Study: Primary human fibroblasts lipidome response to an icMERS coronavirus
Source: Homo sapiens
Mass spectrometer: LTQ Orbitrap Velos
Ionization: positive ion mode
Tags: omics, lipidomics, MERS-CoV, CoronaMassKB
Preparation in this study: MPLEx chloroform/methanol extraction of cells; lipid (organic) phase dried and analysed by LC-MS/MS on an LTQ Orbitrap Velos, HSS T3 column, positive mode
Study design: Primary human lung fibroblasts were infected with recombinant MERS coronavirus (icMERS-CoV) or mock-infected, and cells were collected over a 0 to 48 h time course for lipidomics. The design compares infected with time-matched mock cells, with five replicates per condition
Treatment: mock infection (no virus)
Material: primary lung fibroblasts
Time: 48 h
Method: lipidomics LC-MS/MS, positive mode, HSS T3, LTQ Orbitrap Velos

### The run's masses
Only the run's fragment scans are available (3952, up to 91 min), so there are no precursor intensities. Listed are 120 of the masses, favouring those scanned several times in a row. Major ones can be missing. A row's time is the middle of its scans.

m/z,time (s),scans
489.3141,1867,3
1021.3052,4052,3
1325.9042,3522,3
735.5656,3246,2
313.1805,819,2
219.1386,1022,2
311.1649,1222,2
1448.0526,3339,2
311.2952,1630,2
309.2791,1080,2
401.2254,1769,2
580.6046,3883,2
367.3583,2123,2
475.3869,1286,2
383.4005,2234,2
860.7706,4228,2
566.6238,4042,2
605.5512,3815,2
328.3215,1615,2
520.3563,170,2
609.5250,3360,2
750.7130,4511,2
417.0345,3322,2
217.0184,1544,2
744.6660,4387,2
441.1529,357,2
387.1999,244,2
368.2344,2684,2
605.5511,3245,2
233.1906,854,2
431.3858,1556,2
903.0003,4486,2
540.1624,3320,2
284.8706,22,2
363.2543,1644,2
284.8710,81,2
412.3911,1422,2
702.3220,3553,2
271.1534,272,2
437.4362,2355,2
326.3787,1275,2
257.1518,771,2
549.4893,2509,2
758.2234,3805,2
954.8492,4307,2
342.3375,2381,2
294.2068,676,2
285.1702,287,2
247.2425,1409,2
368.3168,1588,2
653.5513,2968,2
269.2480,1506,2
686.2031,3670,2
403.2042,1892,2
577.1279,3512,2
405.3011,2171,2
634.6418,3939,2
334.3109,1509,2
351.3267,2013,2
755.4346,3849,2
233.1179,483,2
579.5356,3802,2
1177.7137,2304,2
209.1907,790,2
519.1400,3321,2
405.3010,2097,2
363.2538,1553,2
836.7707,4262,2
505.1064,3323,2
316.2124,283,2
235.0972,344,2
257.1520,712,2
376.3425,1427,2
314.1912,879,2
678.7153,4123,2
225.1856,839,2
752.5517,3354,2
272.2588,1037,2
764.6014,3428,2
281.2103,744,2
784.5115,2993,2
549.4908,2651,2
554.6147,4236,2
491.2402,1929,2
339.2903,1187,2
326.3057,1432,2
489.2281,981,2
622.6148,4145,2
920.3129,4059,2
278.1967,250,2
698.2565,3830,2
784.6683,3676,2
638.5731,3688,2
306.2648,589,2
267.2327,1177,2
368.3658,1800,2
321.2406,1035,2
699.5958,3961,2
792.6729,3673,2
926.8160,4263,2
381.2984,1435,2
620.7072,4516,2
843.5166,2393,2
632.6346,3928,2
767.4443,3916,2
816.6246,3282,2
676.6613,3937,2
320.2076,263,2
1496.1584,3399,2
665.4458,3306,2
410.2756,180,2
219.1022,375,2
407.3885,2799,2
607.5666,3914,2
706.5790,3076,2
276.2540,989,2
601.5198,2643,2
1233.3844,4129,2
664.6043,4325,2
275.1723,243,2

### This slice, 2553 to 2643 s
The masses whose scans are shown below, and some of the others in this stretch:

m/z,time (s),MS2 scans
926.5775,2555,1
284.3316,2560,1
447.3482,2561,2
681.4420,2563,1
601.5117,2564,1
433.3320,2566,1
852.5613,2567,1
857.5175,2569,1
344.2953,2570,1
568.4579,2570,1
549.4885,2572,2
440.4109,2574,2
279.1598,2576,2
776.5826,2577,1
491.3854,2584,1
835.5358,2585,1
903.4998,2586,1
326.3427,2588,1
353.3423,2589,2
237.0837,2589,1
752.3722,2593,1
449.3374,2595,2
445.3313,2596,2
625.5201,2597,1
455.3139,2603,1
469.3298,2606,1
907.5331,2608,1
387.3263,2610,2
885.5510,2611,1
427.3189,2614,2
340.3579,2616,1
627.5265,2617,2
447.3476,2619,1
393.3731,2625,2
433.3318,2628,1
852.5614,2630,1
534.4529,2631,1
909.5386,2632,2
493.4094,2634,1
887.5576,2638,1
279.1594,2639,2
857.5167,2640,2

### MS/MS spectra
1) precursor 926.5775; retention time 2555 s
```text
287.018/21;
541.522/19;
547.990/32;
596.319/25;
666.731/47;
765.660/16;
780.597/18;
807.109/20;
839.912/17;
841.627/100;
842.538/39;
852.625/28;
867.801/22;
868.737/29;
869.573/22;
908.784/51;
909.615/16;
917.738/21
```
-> Best ion formula, uncertain: C49H85NO13P+. Some main peaks are unassigned, so the spectrum may be mixed.

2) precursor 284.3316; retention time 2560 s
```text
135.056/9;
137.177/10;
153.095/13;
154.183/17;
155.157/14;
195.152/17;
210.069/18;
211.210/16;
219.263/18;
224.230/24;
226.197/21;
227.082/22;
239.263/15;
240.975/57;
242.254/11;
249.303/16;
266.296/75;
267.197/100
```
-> Best ion formula, uncertain: C19H42N+. Some main peaks are unassigned, so the spectrum may be mixed.

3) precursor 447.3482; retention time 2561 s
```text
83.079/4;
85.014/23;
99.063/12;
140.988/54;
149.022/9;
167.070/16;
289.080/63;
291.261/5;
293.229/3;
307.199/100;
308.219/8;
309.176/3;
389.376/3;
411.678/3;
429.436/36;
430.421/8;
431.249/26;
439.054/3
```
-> Best ion formula, uncertain: C28H47O4+. A better scan would help confirm this. Some main peaks are unassigned, so the spectrum may be mixed.

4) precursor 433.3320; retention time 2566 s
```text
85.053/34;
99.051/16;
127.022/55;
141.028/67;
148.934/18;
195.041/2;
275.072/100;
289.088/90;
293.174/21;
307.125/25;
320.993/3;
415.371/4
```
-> Best ion formula, uncertain: C27H45O4+. A better scan would help confirm this. Some main peaks are unassigned, so the spectrum may be mixed.

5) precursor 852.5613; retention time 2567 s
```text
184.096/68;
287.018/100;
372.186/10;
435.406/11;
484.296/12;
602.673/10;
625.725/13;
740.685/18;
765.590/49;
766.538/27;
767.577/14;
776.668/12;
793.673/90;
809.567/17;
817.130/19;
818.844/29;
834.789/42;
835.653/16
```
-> A weak lead: PI 34:2, C43H79O13P, [M+NH4]+.

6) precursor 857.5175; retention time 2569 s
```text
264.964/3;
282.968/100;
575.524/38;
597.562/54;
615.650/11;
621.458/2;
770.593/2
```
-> Appears at about the same time as scan 5, and together they fit one molecule, C43H79O13P, as [M+NH4]+ there and [M+Na]+ here. The ion is then C43H79NaO13P+.

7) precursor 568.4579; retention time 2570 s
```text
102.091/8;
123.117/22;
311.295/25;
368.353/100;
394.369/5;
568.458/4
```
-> Composition C33H62NO6+; not identified further. Likely class: Fatty Acyls.
Peak assignments: 102.091 C5H12NO+; 123.117 C9H15+; 311.295 C20H39O2+; 368.353 C23H46NO2+; 394.369 C25H48NO2+; 568.458 C33H62NO6+ precursor

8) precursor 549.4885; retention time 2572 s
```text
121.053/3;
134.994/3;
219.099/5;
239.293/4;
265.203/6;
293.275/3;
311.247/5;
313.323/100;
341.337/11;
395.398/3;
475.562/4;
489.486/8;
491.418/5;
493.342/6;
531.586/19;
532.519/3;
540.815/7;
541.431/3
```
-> Composition C35H65O4+; not identified further. A better scan would help confirm this. Some main peaks are unassigned, so the spectrum may be mixed.

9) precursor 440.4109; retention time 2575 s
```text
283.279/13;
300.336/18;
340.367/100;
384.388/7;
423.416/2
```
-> Composition C27H54NO3+; not identified further. A better scan would help confirm this.

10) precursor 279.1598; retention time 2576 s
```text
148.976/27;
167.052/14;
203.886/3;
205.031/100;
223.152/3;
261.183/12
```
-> Composition C16H23O4+; not identified further. A better scan would help confirm this. Some main peaks are unassigned, so the spectrum may be mixed.

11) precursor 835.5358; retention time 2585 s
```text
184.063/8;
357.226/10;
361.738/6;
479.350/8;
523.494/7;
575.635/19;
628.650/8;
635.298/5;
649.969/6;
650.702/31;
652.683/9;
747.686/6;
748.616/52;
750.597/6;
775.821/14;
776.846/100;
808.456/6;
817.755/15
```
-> Best ion formula, uncertain: C43H80O13P+. Another ion of the same compound would help confirm this. Some main peaks are unassigned, so the spectrum may be mixed.

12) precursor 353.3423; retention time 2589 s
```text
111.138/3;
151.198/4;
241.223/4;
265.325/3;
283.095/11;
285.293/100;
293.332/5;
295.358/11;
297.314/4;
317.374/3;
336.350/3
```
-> Composition C23H45O2+; not identified further. A better scan would help confirm this. Some main peaks are unassigned, so the spectrum may be mixed.

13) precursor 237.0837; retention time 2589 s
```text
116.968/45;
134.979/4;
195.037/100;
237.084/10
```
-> Likely inorganic or metal-containing ion.

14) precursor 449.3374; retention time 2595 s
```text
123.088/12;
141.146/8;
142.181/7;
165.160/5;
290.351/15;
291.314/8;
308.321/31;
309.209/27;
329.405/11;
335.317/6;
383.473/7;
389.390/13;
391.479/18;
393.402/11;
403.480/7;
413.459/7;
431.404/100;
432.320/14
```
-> Best ion formula, uncertain: C26H45N2O4+. A better scan would help confirm this. Some main peaks are unassigned, so the spectrum may be mixed.

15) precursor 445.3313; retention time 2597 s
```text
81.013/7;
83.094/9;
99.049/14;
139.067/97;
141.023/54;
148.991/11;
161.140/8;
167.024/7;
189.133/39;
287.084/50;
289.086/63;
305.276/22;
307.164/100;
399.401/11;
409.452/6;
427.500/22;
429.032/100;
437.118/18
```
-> Best ion formula, uncertain: C28H45O4+. A better scan would help confirm this. Some main peaks are unassigned, so the spectrum may be mixed.

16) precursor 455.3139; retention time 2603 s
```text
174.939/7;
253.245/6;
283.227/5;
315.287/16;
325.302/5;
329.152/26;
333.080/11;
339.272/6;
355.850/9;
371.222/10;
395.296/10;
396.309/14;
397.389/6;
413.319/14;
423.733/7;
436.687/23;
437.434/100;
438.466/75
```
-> Best ion formula, uncertain: C27H44NaO4+. Another ion of the same compound would help confirm this.

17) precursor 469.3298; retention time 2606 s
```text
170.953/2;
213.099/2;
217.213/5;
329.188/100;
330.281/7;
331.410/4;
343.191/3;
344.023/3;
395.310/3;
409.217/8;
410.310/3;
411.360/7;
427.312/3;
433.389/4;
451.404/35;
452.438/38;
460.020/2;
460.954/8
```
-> Best ion formula, uncertain: C28H46NaO4+. Another ion of the same compound would help confirm this.

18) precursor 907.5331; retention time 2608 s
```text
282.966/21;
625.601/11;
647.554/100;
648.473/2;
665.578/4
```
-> C47H81NaO13P+; most likely C47H81O13P as [M+Na]+. No structure assigned. Likely class: Glycerophospholipids. A better scan would help confirm this.

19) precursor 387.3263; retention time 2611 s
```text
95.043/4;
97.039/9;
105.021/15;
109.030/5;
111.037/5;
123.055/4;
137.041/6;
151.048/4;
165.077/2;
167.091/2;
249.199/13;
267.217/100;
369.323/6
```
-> Composition C26H43O2+; not identified further. A better scan would help confirm this. Some main peaks are unassigned, so the spectrum may be mixed.

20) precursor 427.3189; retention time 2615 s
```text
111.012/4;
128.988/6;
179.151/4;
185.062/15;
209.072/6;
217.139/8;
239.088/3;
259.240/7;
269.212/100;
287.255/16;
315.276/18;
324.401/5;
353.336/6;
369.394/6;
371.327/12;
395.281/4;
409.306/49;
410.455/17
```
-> Candidate ion formulas, none certain: C23H43N2O5+, score 0.35.

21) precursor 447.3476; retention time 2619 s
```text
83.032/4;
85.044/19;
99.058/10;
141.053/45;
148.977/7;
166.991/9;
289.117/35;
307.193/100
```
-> Best ion formula, uncertain: C28H47O4+. A better scan would help confirm this.

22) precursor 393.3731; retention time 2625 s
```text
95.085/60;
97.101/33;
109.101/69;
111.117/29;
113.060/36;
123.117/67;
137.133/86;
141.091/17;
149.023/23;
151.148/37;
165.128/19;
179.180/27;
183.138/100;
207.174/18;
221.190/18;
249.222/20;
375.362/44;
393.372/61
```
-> Best ion formula, uncertain: C26H49O2+.
Peak assignments: 95.085 C7H11+; 97.101 C7H13+; 109.101 C8H13+; 111.117 C8H15+; 113.060 C6H9O2+; 123.117 C9H15+; 137.133 C10H17+; 141.091 C8H13O2+; 151.148 C11H19+; 165.128 C11H17O+; 179.180 C13H23+; 183.138 C11H19O2+; 207.174 C14H23O+; 221.190 C15H25O+; 249.222 C17H29O+; 375.362 C26H47O+ loss of H2O; 393.372 C26H49O2+ precursor

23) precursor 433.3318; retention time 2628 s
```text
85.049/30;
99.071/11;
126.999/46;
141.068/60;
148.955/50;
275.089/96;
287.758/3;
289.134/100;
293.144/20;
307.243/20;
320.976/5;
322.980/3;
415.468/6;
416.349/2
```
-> Best ion formula, uncertain: C27H45O4+. A better scan would help confirm this. Some main peaks are unassigned, so the spectrum may be mixed.

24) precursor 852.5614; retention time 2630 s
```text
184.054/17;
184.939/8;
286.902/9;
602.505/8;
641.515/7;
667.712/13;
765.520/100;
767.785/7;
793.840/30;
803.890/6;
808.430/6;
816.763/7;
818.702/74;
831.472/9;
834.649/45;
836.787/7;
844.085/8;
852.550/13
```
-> Best ion formula, uncertain: C43H83NO13P+. Another ion of the same compound would help confirm this. Some main peaks are unassigned, so the spectrum may be mixed.

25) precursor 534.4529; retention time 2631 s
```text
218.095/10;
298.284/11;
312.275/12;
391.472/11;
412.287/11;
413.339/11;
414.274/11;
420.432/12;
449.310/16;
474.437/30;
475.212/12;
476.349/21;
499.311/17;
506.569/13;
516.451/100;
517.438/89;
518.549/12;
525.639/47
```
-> Best ion formula, uncertain: C33H60NO4+. Some main peaks are unassigned, so the spectrum may be mixed.

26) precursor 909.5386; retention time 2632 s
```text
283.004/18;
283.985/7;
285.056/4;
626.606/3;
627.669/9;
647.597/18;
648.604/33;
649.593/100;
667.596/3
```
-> Likely the lipid PI 38:5 (C47H81O13P, [M+Na]+). The selected precursor is its M+2 isotope peak.

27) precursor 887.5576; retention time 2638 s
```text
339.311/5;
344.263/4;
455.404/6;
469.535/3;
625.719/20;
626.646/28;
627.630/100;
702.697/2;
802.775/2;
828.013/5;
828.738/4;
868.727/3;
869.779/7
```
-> Best ion formula, uncertain: C47H82O13P+. The selected precursor is its M+2 isotope peak.

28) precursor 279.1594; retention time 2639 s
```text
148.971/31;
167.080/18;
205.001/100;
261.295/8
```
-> Best ion formula, uncertain: C16H23O4+. Some main peaks are unassigned, so the spectrum may be mixed.

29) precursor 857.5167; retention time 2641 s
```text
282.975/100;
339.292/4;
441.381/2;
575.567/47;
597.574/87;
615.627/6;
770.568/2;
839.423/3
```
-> Composition C43H79NaO13P+; not identified further. A better scan would help confirm this.

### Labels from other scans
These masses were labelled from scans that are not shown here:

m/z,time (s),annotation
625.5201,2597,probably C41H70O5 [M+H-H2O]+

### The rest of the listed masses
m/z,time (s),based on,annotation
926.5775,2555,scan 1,tentatively C49H85NO13P+ (the spectrum may be mixed)
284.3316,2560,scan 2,tentatively C19H42N+ (the spectrum may be mixed)
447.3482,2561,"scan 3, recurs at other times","tentatively C28H47O4+ (the spectrum may be mixed) (perhaps background, or a peak's tail)"
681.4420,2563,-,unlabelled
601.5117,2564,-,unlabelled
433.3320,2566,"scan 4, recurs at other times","tentatively C27H45O4+ (the spectrum may be mixed) (perhaps background, or a peak's tail)"
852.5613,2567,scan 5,"tentatively PI 34:2, C43H79O13P [M+NH4]+"
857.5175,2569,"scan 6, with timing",probably [M+Na]+ of the molecule that gives 852.5613 (tentatively PI 34:2)
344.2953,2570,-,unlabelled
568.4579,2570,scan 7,C33H62NO6+
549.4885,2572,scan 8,probably C35H65O4+ (the spectrum may be mixed)
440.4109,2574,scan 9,probably C27H54NO3+
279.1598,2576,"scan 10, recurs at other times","probably C16H23O4+ (the spectrum may be mixed) (perhaps background, or a peak's tail)"
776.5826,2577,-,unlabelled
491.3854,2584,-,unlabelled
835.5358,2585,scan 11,tentatively C43H80O13P+ (the spectrum may be mixed)
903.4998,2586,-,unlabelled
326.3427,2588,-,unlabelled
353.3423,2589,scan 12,probably C23H45O2+ (the spectrum may be mixed)
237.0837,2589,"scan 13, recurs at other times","probably an inorganic or metal-containing ion (perhaps background, or a peak's tail)"
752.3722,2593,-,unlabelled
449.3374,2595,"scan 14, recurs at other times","tentatively C26H45N2O4+ (the spectrum may be mixed) (perhaps background, or a peak's tail)"
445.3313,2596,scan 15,tentatively C28H45O4+ (the spectrum may be mixed)
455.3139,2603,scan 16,tentatively C27H44NaO4+
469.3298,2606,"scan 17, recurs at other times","tentatively C28H46NaO4+ (perhaps background, or a peak's tail)"
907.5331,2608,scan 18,probably C47H81O13P [M+Na]+
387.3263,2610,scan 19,probably C26H43O2+ (the spectrum may be mixed)
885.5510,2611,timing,probably [M+H]+ of the molecule that gives 907.5331 (C47H81O13P)
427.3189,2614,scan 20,unlabelled
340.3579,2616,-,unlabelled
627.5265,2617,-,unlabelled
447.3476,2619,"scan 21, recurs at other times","tentatively C28H47O4+ (perhaps background, or a peak's tail)"
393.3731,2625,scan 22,tentatively C26H49O2+
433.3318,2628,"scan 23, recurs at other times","tentatively C27H45O4+ (the spectrum may be mixed) (perhaps background, or a peak's tail)"
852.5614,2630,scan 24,tentatively C43H83NO13P+ (the spectrum may be mixed)
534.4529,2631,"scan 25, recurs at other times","tentatively C33H60NO4+ (the spectrum may be mixed) (perhaps background, or a peak's tail)"
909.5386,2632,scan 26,perhaps an isotope peak of C47H81NaO13P+
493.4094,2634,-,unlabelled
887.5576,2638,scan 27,perhaps an isotope peak of C47H82O13P+
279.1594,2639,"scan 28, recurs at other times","tentatively C16H23O4+ (the spectrum may be mixed) (perhaps background, or a peak's tail)"
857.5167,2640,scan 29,probably C43H79NaO13P+

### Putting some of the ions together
- At 2567 s, 2 masses probably come from one molecule, tentatively PI 34:2 (C43H79O13P): 852.5613 [M+NH4]+ and 857.5175 [M+Na]+.
- At 2608 s, 2 masses probably come from one molecule, C47H81O13P: 907.5331 [M+Na]+ and 885.5510 [M+H]+.